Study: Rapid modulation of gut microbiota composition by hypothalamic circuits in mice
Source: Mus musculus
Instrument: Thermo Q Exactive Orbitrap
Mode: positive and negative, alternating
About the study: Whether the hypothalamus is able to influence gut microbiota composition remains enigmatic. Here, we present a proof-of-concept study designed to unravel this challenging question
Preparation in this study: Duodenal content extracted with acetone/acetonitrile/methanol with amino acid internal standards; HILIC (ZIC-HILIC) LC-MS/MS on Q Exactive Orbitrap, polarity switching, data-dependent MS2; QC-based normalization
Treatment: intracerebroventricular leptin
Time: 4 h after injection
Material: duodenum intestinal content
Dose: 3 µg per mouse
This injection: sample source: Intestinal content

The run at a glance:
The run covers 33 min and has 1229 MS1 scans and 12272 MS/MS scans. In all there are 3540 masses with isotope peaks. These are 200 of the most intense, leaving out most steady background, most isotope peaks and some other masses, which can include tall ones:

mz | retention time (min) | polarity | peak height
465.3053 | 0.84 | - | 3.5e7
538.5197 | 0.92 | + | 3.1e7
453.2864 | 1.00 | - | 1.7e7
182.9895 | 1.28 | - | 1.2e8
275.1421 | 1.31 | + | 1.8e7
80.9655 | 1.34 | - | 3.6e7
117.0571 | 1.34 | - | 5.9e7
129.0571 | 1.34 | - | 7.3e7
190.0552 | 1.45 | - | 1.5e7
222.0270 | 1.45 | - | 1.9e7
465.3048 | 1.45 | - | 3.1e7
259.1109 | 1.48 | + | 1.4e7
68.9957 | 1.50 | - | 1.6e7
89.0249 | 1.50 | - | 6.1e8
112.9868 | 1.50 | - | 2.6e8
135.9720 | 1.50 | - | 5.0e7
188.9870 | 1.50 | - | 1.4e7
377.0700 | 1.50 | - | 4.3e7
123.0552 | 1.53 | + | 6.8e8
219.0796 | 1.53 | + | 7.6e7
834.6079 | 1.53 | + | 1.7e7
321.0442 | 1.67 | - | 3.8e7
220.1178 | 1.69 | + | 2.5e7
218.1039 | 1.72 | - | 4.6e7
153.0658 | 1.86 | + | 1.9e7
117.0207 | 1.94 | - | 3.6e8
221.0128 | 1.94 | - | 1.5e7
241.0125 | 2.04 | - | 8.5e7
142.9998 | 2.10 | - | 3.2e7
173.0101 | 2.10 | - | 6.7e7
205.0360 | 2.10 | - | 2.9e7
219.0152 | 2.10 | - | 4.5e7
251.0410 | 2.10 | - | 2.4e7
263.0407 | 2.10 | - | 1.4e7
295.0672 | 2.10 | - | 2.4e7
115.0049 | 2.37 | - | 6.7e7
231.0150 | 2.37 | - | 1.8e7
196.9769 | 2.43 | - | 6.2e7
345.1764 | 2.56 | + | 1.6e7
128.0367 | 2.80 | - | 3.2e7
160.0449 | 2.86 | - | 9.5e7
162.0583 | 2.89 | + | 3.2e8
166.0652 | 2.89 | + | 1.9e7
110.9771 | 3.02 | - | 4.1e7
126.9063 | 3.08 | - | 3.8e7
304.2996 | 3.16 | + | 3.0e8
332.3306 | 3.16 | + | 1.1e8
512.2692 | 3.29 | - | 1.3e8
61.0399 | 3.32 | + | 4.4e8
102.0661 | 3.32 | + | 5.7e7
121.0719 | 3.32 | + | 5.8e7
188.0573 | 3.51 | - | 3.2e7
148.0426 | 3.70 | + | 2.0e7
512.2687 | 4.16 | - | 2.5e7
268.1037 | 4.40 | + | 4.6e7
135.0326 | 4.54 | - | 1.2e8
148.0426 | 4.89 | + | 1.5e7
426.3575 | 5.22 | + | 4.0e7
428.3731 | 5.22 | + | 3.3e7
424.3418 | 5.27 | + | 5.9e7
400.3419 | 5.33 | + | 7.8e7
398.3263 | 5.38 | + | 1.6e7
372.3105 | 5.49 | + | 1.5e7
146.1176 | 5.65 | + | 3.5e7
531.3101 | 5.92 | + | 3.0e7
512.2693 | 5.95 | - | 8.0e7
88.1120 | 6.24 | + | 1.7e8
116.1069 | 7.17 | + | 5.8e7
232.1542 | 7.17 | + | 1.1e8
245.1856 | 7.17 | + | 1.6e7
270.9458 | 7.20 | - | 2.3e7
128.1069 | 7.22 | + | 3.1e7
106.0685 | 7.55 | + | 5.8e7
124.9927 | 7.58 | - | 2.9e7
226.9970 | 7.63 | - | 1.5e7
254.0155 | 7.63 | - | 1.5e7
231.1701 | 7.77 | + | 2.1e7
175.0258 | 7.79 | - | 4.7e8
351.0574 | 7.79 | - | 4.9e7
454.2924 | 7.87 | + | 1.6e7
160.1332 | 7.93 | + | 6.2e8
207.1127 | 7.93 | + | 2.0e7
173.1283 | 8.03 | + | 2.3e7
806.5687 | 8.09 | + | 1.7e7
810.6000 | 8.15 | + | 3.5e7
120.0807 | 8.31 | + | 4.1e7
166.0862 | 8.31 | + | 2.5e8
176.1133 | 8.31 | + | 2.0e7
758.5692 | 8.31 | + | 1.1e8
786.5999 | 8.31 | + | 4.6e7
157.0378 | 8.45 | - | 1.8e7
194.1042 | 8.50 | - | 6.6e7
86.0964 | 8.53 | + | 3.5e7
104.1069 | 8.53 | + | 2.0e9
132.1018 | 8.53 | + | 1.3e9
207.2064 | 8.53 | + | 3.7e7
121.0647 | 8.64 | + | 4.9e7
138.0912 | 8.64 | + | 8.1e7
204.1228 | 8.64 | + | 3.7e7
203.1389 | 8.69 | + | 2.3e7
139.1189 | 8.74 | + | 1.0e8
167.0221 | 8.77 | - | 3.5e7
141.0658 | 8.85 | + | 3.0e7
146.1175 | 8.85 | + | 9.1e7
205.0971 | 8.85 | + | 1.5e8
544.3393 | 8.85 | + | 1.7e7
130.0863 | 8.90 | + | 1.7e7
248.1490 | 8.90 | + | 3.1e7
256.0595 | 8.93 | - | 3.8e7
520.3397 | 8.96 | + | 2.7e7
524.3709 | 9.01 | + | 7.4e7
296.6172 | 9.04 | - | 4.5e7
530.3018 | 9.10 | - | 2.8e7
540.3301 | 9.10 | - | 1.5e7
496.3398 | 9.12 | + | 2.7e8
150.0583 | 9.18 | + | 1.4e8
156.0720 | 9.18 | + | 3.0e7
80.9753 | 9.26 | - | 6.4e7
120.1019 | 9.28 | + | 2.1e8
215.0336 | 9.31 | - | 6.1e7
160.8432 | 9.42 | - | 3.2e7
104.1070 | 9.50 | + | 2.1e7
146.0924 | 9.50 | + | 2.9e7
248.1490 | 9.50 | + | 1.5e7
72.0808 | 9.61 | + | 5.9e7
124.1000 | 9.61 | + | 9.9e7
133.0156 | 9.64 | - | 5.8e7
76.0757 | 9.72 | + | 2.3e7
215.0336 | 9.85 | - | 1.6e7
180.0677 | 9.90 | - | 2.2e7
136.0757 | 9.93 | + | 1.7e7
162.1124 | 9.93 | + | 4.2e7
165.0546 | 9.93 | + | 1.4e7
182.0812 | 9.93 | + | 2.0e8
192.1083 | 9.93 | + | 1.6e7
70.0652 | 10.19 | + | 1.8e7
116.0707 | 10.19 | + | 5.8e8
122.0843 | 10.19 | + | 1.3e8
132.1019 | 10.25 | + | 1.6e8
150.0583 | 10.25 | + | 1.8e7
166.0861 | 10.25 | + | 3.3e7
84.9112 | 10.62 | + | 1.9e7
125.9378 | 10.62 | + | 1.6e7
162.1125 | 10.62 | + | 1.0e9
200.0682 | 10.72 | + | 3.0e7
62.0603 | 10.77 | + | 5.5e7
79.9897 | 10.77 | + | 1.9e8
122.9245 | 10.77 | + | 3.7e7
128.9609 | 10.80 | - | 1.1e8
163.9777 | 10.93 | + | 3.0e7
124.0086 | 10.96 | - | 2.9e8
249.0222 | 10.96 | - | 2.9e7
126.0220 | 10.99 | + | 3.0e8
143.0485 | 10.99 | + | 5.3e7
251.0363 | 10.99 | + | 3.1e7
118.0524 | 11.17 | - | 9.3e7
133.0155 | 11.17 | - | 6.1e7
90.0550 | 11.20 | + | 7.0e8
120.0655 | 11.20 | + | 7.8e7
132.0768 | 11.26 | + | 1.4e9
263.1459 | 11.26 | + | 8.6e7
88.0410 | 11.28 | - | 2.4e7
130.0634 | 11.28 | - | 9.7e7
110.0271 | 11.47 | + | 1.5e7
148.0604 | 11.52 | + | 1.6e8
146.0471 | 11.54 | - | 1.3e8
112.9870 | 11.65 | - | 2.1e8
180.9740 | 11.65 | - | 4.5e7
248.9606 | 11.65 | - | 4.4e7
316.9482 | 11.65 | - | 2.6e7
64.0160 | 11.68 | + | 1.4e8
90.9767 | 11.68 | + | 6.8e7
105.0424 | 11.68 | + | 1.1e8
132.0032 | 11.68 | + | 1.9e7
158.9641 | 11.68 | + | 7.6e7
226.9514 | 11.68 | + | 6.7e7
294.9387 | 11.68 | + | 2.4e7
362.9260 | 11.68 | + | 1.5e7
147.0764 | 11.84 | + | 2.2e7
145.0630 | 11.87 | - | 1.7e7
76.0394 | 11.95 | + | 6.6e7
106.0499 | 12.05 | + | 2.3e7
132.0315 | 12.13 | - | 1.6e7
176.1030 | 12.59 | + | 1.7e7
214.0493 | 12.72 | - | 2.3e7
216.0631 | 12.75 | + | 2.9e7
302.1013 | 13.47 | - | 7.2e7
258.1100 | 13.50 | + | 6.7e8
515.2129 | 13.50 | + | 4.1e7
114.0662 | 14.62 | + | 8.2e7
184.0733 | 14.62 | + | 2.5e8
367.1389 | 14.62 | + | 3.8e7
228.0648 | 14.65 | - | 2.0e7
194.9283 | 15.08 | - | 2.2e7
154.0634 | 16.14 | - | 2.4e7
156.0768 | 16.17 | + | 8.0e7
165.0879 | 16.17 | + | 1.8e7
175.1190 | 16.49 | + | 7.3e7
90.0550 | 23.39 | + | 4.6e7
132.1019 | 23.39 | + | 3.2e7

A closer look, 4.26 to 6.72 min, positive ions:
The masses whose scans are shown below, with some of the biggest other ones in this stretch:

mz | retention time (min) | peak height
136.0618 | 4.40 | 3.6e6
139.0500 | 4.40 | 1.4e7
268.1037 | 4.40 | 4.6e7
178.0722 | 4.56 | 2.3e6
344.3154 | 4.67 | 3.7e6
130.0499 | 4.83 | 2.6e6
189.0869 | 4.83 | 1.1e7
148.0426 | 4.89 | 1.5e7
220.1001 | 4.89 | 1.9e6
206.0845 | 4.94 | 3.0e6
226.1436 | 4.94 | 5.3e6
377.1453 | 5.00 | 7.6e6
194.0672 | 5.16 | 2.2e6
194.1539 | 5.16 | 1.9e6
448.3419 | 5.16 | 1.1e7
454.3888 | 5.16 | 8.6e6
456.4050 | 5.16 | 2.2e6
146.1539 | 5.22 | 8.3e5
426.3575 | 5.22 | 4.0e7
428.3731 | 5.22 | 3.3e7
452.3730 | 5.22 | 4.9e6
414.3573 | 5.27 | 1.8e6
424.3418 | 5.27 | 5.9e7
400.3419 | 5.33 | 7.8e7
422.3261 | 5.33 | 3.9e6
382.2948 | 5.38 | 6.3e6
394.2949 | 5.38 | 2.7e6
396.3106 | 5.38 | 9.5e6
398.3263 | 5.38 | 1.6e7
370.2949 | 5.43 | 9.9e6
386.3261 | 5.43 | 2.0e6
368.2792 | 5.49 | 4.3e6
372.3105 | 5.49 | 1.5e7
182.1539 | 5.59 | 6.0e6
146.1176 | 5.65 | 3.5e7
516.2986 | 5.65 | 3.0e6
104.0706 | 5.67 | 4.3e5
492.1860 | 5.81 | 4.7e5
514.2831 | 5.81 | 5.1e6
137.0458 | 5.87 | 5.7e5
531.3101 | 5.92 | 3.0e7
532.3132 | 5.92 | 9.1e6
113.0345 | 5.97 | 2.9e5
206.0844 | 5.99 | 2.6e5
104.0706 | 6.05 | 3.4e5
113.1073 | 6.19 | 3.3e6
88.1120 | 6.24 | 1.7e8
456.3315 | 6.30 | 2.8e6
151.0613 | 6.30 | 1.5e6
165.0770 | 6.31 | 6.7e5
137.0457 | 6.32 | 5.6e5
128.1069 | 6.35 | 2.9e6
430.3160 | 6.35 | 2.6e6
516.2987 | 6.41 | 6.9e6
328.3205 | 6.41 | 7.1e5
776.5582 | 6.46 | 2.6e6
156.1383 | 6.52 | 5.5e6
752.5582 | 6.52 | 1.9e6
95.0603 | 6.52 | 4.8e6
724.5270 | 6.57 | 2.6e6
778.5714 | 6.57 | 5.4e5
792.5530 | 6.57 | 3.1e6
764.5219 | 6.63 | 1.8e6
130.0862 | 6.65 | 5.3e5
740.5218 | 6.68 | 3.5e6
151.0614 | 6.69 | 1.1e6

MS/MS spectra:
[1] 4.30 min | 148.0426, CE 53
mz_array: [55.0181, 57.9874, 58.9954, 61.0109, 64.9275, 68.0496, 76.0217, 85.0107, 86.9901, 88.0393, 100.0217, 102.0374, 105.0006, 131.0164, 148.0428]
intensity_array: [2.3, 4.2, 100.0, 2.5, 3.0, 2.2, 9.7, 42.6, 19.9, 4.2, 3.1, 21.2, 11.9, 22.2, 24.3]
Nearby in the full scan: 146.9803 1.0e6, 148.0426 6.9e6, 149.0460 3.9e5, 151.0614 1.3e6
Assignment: Likely 2-methyl-1,3-thiazolidine-4-carboxylic acid, CC1NC(C(=O)O)CS1 (C5H9NO2S, [M+H]+). Estimated probability 0.71. Likely class: Carboxylic acids and derivatives.
Peaks: m/z 148.0428 C5H10NO2S+ (precursor); m/z 131.0164 C5H7O2S+; m/z 105.0006 C3H5O2S+; m/z 102.0374 C4H8NS+; m/z 88.0393 C3H6NO2+; m/z 86.9901 C3H3OS+; m/z 85.0107 C4H5S+; m/z 76.0217 C2H6NS+; m/z 58.9954 C2H3S+
Ranked candidates for C5H9NO2S [M+H]+: 2-methyl-1,3-thiazolidine-4-carboxylic acid, CC1NC(C(=O)O)CS1, p=0.71; something else, p=0.29

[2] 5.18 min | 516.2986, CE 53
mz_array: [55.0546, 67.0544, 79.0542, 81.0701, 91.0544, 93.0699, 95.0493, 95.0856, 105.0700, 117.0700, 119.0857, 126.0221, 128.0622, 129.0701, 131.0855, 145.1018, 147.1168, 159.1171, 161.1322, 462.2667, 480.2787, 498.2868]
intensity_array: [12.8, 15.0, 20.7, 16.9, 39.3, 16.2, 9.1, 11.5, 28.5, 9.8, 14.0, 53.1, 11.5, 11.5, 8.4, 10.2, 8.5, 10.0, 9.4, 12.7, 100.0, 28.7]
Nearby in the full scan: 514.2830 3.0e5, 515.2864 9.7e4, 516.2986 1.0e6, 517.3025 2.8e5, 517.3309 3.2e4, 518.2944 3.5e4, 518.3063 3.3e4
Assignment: [M+H]+ of C26H45NO7S; a weak lead is taurohyocholic acid, CC(CCC(=O)NCCS(=O)(=O)O)C1CCC2C3C(O)C(O)C4CC(O)CCC4(C)C3CCC12C or something close to it. Estimated probability 0.61. Likely class: Steroids and steroid derivatives.
Peaks: m/z 480.2787 C26H42NO5S+; m/z 462.2667 C26H40NO4S+; m/z 161.1322 C12H17+; m/z 159.1171 C12H15+; m/z 147.1168 C11H15+; m/z 145.1018 C11H13+; m/z 131.0855 C10H11+; m/z 129.0701 C10H9+; m/z 128.0622 C10H8+•; m/z 126.0221 C2H8NO3S+; m/z 119.0857 C9H11+; m/z 117.0700 C9H9+; m/z 105.0700 C8H9+; m/z 95.0856 C7H11+; m/z 95.0493 C6H7O+; m/z 93.0699 C7H9+; m/z 91.0544 C7H7+; m/z 81.0701 C6H9+; m/z 79.0542 C6H7+; m/z 67.0544 C5H7+; m/z 55.0546 C4H7+

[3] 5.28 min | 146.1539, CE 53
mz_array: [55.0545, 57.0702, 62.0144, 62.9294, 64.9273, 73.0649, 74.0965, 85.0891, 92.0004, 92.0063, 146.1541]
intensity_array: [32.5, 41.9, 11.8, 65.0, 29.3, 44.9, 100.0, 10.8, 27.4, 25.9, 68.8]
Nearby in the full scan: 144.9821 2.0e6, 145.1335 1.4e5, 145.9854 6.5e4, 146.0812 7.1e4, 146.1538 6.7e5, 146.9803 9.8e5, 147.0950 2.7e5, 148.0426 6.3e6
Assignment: Likely formula C8H19NO ([M+H]+, ion C8H20NO+). Estimated probability 0.84.
Peaks: m/z 146.1541 C8H20NO+ (precursor); m/z 74.0965 C4H12N+; m/z 73.0649 C4H9O+; m/z 57.0702 C4H9+; m/z 55.0545 C4H7+

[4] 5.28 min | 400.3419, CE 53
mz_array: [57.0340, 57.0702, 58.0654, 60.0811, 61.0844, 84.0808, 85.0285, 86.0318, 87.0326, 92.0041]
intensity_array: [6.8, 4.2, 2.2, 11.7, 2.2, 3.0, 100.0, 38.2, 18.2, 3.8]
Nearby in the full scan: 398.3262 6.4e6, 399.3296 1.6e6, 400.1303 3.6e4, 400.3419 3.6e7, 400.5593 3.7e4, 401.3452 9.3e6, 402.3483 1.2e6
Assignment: Composition C23H46NO4+; not identified further. Estimated probability 1.00. Likely class: Fatty Acyls.
Peaks: m/z 85.0285 C4H5O2+; m/z 60.0811 C3H10N+; m/z 57.0702 C4H9+; m/z 57.0340 C3H5O+

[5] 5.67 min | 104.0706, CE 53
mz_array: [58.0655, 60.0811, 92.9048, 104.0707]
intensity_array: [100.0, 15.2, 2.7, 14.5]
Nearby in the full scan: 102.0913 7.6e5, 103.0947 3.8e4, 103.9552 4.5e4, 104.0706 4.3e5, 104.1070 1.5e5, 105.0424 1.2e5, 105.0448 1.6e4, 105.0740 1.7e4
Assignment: Likely formula C4H9NO2 ([M+H]+, ion C4H10NO2+). Estimated probability 0.71. Likely class: Carboxylic acids and derivatives.
Peaks: m/z 104.0707 C4H10NO2+ (precursor); m/z 60.0811 C3H10N+; m/z 58.0655 C3H8N+
Ranked candidates for C4H9NO2 [M+H]+: Dimethylglycine, CN(C)CC(=O)O, p=0.27; N-Ethylglycine, CCNCC(=O)O, p=0.04; something else, p=0.69

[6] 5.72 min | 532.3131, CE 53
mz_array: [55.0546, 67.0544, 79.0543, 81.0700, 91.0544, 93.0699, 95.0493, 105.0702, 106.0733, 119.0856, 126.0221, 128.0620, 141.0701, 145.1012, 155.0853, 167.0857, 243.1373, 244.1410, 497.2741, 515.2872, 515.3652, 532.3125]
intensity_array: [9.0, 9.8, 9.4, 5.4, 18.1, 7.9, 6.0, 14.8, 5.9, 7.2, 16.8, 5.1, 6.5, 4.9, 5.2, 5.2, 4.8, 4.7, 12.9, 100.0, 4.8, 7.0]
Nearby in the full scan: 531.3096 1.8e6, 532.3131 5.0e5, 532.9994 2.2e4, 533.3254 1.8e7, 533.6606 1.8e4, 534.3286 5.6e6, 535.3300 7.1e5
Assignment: Losses from the precursor: NH3 to 515.2872. Low-mass fragments fit 155.0853 C12H11+, 141.0701 C11H9+, 119.0856 C9H11+, 105.0702 C8H9+, 95.0493 C6H7O+, 93.0699 C7H9+, 91.0544 C7H7+, 81.0700 C6H9+, 79.0543 C6H7+, 67.0544 C5H7+, 55.0546 C4H7+. Possible markers: 91.0544 (benzyl or tropylium).

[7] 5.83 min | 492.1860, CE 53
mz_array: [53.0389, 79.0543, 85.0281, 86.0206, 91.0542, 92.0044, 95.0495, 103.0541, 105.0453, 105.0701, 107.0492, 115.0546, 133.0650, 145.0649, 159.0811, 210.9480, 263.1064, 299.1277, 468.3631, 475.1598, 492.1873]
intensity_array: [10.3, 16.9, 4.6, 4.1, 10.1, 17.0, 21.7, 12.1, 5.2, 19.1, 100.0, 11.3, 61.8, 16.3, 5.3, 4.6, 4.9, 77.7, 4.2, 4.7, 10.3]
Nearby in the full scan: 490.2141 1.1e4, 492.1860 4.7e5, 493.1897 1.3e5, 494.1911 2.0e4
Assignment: Likely formula C24H26O10 ([M+NH4]+, ion C24H30NO10+). Estimated probability 0.95. Likely class: Lignan glycosides.
Peaks: m/z 492.1873 C24H30NO10+ (precursor); m/z 475.1598 C24H27O10+; m/z 299.1277 C18H19O4+; m/z 263.1064 C18H15O2+; m/z 159.0811 C11H11O+; m/z 145.0649 C10H9O+; m/z 133.0650 C9H9O+; m/z 115.0546 C9H7+; m/z 107.0492 C7H7O+; m/z 105.0701 C8H9+; m/z 103.0541 C8H7+; m/z 95.0495 C6H7O+; m/z 91.0542 C7H7+; m/z 85.0281 C4H5O2+; m/z 79.0543 C6H7+; m/z 53.0389 C4H5+
Ranked candidates for C24H26O10 [M+NH4]+: Enterolactone 3''-glucuronide, O=C1OCC(Cc2cccc(OC3OC(C(=O)O)C(O)C(O)C3O)c2)C1Cc1cccc(O)c1, p=0.15; Enterolactone 3'-glucuronide, O=C1OCC(Cc2cccc(O)c2)C1Cc1cccc(OC2OC(C(=O)O)C(O)C(O)C2O)c1, p=0.14; something else, p=0.71

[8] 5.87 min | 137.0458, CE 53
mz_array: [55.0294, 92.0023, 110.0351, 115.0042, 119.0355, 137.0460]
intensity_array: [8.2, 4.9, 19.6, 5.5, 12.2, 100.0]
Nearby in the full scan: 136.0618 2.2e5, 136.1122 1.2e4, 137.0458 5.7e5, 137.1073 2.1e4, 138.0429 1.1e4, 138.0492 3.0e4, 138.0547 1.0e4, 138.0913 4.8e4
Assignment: [M+H]+ of C5H4N4O; a weak lead is Allopurinol, Oc1ncnc2n[nH]cc12 or something close to it. Estimated probability 0.52.
Peaks: m/z 137.0460 C5H5N4O+ (precursor); m/z 119.0355 C5H3N4+; m/z 110.0351 C4H4N3O+; m/z 55.0294 C2H3N2+
Ranked candidates for C5H4N4O [M+H]+: Allopurinol, Oc1ncnc2n[nH]cc12, p=0.41; Hypoxanthine, Oc1ncnc2nc[nH]c12, p=0.14; something else, p=0.45

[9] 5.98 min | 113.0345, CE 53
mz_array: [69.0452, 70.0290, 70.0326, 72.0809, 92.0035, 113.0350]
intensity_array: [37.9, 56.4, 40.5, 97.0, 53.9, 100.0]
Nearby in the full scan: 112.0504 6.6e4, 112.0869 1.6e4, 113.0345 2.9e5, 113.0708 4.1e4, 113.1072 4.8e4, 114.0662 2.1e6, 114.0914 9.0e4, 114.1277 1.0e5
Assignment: Ion formula probably C4H5N2O2+.

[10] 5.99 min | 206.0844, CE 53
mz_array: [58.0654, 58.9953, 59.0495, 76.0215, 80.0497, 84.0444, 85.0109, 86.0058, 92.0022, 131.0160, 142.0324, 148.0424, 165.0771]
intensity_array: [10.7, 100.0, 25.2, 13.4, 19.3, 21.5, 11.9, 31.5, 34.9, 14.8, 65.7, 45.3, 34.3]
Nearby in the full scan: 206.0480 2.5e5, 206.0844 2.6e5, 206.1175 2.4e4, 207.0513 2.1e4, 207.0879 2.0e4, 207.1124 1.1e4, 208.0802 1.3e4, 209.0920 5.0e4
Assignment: Likely formula C8H15NO3S ([M+H]+, ion C8H16NO3S+). Estimated probability 0.85. Likely class: Carboxylic acids and derivatives. The spectrum may be mixed.
Peaks: m/z 148.0424 C5H10NO2S+; m/z 142.0324 C6H8NOS+; m/z 131.0160 C5H7O2S+; m/z 86.0058 C3H4NS+; m/z 85.0109 C4H5S+; m/z 84.0444 C4H6NO+; m/z 80.0497 C5H6N+; m/z 76.0215 C2H6NS+; m/z 59.0495 C3H7O+; m/z 58.9953 C2H3S+; m/z 58.0654 C3H8N+
Ranked candidates for C8H15NO3S [M+H]+: CC(=O)CC(C)NC(CS)C(=O)O, p=0.22; CC(O)C(C)C1NC(C(=O)O)CS1 (in silico), p=0.06; something else, p=0.72

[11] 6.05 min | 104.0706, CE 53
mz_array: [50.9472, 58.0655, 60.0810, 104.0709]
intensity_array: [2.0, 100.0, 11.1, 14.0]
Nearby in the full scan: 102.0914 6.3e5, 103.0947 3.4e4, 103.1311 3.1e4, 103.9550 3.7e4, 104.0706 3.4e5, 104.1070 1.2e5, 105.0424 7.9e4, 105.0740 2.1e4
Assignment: Likely formula C4H9NO2 ([M+H]+, ion C4H10NO2+). Estimated probability 0.71. Likely class: Carboxylic acids and derivatives.
Peaks: m/z 104.0709 C4H10NO2+ (precursor); m/z 60.0810 C3H10N+; m/z 58.0655 C3H8N+
Ranked candidates for C4H9NO2 [M+H]+: Dimethylglycine, CN(C)CC(=O)O, p=0.27; N-Ethylglycine, CCNCC(=O)O, p=0.06; 2-aminobutyric acid, CCC(N)C(=O)O, p=0.04; something else, p=0.63

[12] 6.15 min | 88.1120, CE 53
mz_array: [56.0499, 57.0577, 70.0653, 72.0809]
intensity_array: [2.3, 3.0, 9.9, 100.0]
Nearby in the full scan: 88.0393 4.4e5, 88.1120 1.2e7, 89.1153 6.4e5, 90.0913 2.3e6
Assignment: Composition C5H14N+; not identified further. Estimated probability 0.99. Likely class: Organonitrogen compounds.
Peaks: m/z 72.0809 C4H10N+
Ranked candidates for C5H13N [M+H]+: N,N-Dimethylisopropylamine, CC(C)N(C)C, p=0.07; N,N-dimethylpropan-1-amine, CCCN(C)C, p=0.04; something else, p=0.89

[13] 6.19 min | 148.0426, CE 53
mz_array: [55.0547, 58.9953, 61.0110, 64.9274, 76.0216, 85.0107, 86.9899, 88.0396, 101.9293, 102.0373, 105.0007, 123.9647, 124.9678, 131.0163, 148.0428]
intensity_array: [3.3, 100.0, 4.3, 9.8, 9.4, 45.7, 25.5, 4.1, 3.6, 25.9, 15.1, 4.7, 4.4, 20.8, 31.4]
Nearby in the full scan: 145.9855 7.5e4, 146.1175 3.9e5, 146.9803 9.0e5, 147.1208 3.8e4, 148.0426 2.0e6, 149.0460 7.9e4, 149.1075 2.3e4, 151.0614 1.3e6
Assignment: Composition C5H10NO2S+; not identified further. Estimated probability 1.00. Likely class: Carboxylic acids and derivatives.
Peaks: m/z 148.0428 C5H10NO2S+ (precursor); m/z 131.0163 C5H7O2S+; m/z 105.0007 C3H5O2S+; m/z 102.0373 C4H8NS+; m/z 88.0396 C3H6NO2+; m/z 86.9899 C3H3OS+; m/z 85.0107 C4H5S+; m/z 76.0216 C2H6NS+; m/z 61.0110 C2H5S+; m/z 58.9953 C2H3S+

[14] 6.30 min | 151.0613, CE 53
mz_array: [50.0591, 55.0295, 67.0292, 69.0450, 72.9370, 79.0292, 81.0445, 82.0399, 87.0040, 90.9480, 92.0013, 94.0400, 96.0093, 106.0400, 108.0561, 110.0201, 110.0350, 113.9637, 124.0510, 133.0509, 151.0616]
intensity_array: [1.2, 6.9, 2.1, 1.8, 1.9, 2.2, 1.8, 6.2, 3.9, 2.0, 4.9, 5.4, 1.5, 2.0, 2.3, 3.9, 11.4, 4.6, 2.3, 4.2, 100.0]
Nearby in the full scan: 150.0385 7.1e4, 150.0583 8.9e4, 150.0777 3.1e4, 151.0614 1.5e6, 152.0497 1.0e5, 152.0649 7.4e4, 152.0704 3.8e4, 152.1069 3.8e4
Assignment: Composition C6H7N4O+; not identified further. Estimated probability 1.00. Likely class: Imidazopyrimidines.
Peaks: m/z 151.0616 C6H7N4O+ (precursor); m/z 133.0509 C6H5N4+; m/z 124.0510 C5H6N3O+; m/z 110.0350 C4H4N3O+; m/z 108.0561 C5H6N3+; m/z 106.0400 C5H4N3+; m/z 94.0400 C4H4N3+; m/z 92.0013 C4N2O+•; m/z 82.0399 C3H4N3+; m/z 81.0445 C4H5N2+; m/z 79.0292 C4H3N2+; m/z 69.0450 C3H5N2+; m/z 67.0292 C3H3N2+; m/z 55.0295 C2H3N2+

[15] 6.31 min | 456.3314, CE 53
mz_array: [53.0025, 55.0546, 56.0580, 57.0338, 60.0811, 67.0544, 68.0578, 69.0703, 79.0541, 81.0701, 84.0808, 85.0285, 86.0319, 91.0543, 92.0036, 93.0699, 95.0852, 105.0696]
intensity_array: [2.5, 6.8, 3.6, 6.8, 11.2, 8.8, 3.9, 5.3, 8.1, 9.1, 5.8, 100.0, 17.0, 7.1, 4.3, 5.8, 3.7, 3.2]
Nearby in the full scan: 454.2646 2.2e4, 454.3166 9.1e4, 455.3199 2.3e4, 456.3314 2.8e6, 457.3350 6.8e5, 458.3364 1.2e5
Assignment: acylcarnitine; CAR 18:2;O2; C25H45NO6; [M+H]+.
Peaks: m/z 93.0699 C7H9+; m/z 91.0543 C7H7+; m/z 85.0285 C4H5O2+; m/z 84.0808 C5H10N+; m/z 81.0701 C6H9+; m/z 79.0541 C6H7+; m/z 69.0703 C5H9+; m/z 67.0544 C5H7+; m/z 60.0811 C3H10N+; m/z 57.0338 C3H5O+; m/z 55.0546 C4H7+

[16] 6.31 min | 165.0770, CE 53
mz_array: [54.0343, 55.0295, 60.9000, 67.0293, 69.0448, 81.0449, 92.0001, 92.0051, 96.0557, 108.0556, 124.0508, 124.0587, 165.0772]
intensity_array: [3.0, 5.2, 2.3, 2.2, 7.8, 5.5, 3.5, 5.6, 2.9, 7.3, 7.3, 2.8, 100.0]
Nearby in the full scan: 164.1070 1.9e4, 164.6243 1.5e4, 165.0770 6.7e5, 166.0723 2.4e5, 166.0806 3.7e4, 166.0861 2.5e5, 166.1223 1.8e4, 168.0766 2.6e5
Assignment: Composition C7H9N4O+; not identified further. Estimated probability 1.00. Likely class: Imidazopyrimidines.
Peaks: m/z 165.0772 C7H9N4O+ (precursor); m/z 124.0508 C5H6N3O+; m/z 108.0556 C5H6N3+; m/z 96.0557 C4H6N3+; m/z 92.0001 C4N2O+•; m/z 81.0449 C4H5N2+; m/z 69.0448 C3H5N2+; m/z 67.0293 C3H3N2+; m/z 55.0295 C2H3N2+; m/z 54.0343 C3H4N+

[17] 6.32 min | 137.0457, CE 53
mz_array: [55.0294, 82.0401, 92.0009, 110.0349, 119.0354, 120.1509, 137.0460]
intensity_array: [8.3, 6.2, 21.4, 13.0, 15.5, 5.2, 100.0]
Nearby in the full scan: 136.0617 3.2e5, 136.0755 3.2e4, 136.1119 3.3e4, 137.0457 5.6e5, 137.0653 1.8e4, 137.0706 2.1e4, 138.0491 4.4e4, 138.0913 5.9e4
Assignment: [M+H]+ of C5H4N4O; a weak lead is Allopurinol, Oc1ncnc2n[nH]cc12 or something close to it. Estimated probability 0.51.
Peaks: m/z 137.0460 C5H5N4O+ (precursor); m/z 119.0354 C5H3N4+; m/z 110.0349 C4H4N3O+; m/z 92.0009 C4N2O+•; m/z 82.0401 C3H4N3+; m/z 55.0294 C2H3N2+
Ranked candidates for C5H4N4O [M+H]+: Allopurinol, Oc1ncnc2n[nH]cc12, p=0.27; Hypoxanthine, Oc1ncnc2nc[nH]c12, p=0.25; 2-Hydroxypurine, O=c1ncc2[nH]cnc2[nH]1, p=0.06; something else, p=0.42

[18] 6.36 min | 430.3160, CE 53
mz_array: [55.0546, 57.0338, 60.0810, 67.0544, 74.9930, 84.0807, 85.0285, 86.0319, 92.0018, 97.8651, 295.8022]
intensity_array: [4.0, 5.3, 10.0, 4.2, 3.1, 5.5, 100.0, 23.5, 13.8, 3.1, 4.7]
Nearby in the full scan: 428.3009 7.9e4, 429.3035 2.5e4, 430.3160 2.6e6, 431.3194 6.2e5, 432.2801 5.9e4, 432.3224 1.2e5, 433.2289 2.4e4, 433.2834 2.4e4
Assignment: Level 3: CAR 16:1;O2 | C23H43NO6 | [M+H]+.
Peaks: m/z 85.0285 C4H5O2+; m/z 84.0807 C5H10N+; m/z 67.0544 C5H7+; m/z 60.0810 C3H10N+; m/z 57.0338 C3H5O+

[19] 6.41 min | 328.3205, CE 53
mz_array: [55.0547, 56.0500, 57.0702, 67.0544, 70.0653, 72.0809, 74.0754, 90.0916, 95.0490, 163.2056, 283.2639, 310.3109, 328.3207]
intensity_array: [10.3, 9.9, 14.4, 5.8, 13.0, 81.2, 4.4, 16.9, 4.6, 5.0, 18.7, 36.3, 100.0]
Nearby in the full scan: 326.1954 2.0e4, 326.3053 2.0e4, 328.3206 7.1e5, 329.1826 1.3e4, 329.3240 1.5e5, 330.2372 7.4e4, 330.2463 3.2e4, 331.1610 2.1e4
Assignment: Likely formula C20H41NO2 ([M+H]+, ion C20H42NO2+). Estimated probability 0.94. Likely class: Fatty Acyls.
Peaks: m/z 328.3207 C20H42NO2+ (precursor); m/z 310.3109 C20H40NO+; m/z 283.2639 C18H35O2+; m/z 95.0490 C6H7O+; m/z 90.0916 C4H12NO+; m/z 72.0809 C4H10N+; m/z 70.0653 C4H8N+; m/z 67.0544 C5H7+; m/z 57.0702 C4H9+; m/z 56.0500 C3H6N+; m/z 55.0547 C4H7+
Ranked candidates for C20H41NO2 [M+H]+: 2-(dimethylamino)ethyl hexadecanoate, CCCCCCCCCCCCCCCC(=O)OCCN(C)C, p=0.16; 1-(dimethylamino)ethyl hexadecanoate, CCCCCCCCCCCCCCCC(=O)OC(C)N(C)C, p=0.09; something else, p=0.75

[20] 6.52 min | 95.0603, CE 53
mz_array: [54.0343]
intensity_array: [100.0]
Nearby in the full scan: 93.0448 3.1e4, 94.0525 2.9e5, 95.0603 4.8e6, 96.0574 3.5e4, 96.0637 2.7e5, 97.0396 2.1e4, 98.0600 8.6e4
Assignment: Composition C5H7N2+; not identified further. Estimated probability 1.00.
Peaks: m/z 54.0343 C3H4N+

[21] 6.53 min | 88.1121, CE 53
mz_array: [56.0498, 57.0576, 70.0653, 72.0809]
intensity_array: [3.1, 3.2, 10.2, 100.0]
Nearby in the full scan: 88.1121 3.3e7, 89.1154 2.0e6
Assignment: Composition C5H14N+; not identified further. Estimated probability 0.99. Likely class: Organonitrogen compounds.
Peaks: m/z 72.0809 C4H10N+
Ranked candidates for C5H13N [M+H]+: N,N-Dimethylisopropylamine, CC(C)N(C)C, p=0.07; N,N-dimethylpropan-1-amine, CCCN(C)C, p=0.04; something else, p=0.89

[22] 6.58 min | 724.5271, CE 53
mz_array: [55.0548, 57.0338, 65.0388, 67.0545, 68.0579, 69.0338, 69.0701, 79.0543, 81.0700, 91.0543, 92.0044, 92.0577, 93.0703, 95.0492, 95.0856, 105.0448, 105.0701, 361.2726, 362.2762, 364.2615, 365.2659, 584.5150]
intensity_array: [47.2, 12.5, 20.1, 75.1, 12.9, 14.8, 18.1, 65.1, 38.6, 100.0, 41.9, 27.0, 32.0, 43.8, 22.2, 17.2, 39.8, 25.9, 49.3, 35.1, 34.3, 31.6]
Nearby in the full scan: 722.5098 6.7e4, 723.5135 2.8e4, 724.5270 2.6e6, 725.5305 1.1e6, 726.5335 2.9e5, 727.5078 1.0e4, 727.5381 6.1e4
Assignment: Composition C41H75NO7P+; not identified further. Estimated probability 0.96.
Peaks: m/z 364.2615 C18H39NO4P+; m/z 105.0701 C8H9+; m/z 95.0856 C7H11+; m/z 95.0492 C6H7O+; m/z 93.0703 C7H9+; m/z 91.0543 C7H7+; m/z 81.0700 C6H9+; m/z 79.0543 C6H7+; m/z 69.0701 C5H9+; m/z 69.0338 C4H5O+; m/z 67.0545 C5H7+; m/z 65.0388 C5H5+; m/z 57.0338 C3H5O+; m/z 55.0548 C4H7+

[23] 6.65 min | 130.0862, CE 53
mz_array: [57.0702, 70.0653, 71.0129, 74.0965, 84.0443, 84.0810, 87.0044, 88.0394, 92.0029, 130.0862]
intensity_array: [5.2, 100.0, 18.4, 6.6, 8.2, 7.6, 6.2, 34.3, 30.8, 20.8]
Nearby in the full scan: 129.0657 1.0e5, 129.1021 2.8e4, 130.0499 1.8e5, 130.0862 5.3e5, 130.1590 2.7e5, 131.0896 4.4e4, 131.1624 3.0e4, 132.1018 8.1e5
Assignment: Likely formula C6H11NO2 ([M+H]+, ion C6H12NO2+). Estimated probability 0.97.
Peaks: m/z 130.0862 C6H12NO2+ (precursor); m/z 88.0394 C3H6NO2+; m/z 84.0810 C5H10N+; m/z 84.0443 C4H6NO+; m/z 74.0965 C4H12N+; m/z 71.0129 C3H3O2+; m/z 70.0653 C4H8N+; m/z 57.0702 C4H9+
Ranked candidates for C6H11NO2 [M+H]+: 3-iminohexanoic acid, CCCC(=N)CC(=O)O, p=0.05; O=C(O)CC1CCCN1, p=0.05; something else, p=0.90

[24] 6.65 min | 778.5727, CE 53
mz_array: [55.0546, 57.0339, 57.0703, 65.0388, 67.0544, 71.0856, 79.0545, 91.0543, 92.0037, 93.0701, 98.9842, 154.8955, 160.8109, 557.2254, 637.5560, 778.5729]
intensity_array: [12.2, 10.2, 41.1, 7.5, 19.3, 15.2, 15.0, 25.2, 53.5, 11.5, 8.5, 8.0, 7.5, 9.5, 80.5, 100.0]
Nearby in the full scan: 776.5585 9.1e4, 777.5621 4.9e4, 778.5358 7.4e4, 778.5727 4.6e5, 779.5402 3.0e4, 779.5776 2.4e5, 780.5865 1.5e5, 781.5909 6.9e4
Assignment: Losses from the precursor: C2H8NO4P to 637.5560. Low-mass fragments fit 93.0701 C7H9+, 91.0543 C7H7+, 79.0545 C6H7+, 71.0856 C5H11+, 67.0544 C5H7+, 65.0388 C5H5+, 57.0703 C4H9+, 57.0339 C3H5O+, 55.0546 C4H7+. Possible markers: 91.0543 (benzyl or tropylium).

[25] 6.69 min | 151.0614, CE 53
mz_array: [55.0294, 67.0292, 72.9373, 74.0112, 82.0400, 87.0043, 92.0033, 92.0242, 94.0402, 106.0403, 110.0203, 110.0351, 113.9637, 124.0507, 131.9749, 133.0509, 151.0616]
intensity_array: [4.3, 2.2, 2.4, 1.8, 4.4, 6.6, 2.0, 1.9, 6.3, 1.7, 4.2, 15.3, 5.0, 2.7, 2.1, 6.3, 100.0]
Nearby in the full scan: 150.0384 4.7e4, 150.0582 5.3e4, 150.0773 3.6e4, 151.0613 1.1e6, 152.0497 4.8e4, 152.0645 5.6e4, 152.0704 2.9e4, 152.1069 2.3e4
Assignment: Composition C6H7N4O+; not identified further. Estimated probability 1.00. Likely class: Imidazopyrimidines.
Peaks: m/z 151.0616 C6H7N4O+ (precursor); m/z 133.0509 C6H5N4+; m/z 124.0507 C5H6N3O+; m/z 110.0351 C4H4N3O+; m/z 106.0403 C5H4N3+; m/z 94.0402 C4H4N3+; m/z 92.0242 C4H2N3+; m/z 82.0400 C3H4N3+; m/z 67.0292 C3H3N2+; m/z 55.0294 C2H3N2+

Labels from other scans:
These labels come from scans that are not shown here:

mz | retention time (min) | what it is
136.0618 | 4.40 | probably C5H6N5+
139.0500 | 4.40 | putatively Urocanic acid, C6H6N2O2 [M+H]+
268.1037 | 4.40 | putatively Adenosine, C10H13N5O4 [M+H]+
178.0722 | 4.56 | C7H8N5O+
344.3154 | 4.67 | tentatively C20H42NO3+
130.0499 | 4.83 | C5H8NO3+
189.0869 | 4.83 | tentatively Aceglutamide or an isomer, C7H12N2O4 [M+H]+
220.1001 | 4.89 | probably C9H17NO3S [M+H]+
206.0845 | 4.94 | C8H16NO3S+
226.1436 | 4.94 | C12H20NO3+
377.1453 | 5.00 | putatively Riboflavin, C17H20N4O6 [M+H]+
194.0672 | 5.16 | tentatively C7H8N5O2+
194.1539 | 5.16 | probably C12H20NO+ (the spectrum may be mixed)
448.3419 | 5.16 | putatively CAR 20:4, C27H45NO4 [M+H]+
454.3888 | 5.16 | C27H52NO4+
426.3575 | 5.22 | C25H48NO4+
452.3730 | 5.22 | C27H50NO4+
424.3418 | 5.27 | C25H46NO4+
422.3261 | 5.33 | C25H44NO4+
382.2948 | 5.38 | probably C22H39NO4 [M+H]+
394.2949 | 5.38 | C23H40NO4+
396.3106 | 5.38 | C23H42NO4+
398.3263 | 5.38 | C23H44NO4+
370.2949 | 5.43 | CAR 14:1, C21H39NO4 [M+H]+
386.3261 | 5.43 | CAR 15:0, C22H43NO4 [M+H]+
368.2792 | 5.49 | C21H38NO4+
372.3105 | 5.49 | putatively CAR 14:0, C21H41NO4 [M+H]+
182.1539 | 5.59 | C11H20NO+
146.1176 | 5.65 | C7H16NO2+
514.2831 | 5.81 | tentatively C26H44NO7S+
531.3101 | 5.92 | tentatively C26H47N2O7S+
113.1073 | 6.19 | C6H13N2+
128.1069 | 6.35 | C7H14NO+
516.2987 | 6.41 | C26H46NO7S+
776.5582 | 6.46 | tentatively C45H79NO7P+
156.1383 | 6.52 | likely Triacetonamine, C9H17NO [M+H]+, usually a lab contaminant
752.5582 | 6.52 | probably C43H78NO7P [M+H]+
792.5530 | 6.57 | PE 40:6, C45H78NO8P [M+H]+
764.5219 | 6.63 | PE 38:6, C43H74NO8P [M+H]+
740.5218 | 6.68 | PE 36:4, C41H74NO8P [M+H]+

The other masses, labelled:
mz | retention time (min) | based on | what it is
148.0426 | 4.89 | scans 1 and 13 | likely 2-methyl-1,3-thiazolidine-4-carboxylic acid, C5H9NO2S [M+H]+
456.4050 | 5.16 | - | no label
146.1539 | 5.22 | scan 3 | probably C8H19NO [M+H]+
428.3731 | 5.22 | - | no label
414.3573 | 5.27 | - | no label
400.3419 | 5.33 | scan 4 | C23H46NO4+
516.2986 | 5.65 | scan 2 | tentatively taurohyocholic acid or an isomer, C26H45NO7S [M+H]+
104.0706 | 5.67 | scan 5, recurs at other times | probably C4H9NO2 [M+H]+ (perhaps background, or a peak's tail)
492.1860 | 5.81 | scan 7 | probably C24H26O10 [M+NH4]+
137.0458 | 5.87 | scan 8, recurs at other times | tentatively Allopurinol or an isomer, C5H4N4O [M+H]+ (perhaps background, or a peak's tail)
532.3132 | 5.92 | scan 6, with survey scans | probably an isotope peak of 531.3101
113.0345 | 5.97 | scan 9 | tentatively C4H5N2O2+
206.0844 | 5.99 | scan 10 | probably C8H15NO3S [M+H]+ (the spectrum may be mixed)
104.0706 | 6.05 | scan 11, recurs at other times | probably C4H9NO2 [M+H]+ (perhaps background, or a peak's tail)
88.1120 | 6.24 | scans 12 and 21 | C5H14N+
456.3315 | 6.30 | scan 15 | CAR 18:2;O2, C25H45NO6 [M+H]+
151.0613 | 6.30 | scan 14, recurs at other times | C6H7N4O+ (perhaps background, or a peak's tail)
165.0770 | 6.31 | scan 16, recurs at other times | C7H9N4O+ (perhaps background, or a peak's tail)
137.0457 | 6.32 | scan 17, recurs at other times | tentatively Allopurinol or an isomer, C5H4N4O [M+H]+ (perhaps background, or a peak's tail)
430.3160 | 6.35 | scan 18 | CAR 16:1;O2, C23H43NO6 [M+H]+
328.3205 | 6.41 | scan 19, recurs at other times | probably C20H41NO2 [M+H]+ (perhaps background, or a peak's tail)
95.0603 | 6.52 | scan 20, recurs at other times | C5H7N2+ (perhaps background, or a peak's tail)
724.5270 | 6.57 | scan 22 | C41H75NO7P+
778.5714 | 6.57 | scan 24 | no label
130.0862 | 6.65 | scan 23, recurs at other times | probably C6H11NO2 [M+H]+ (perhaps background, or a peak's tail)
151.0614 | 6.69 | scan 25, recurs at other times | C6H7N4O+ (perhaps background, or a peak's tail)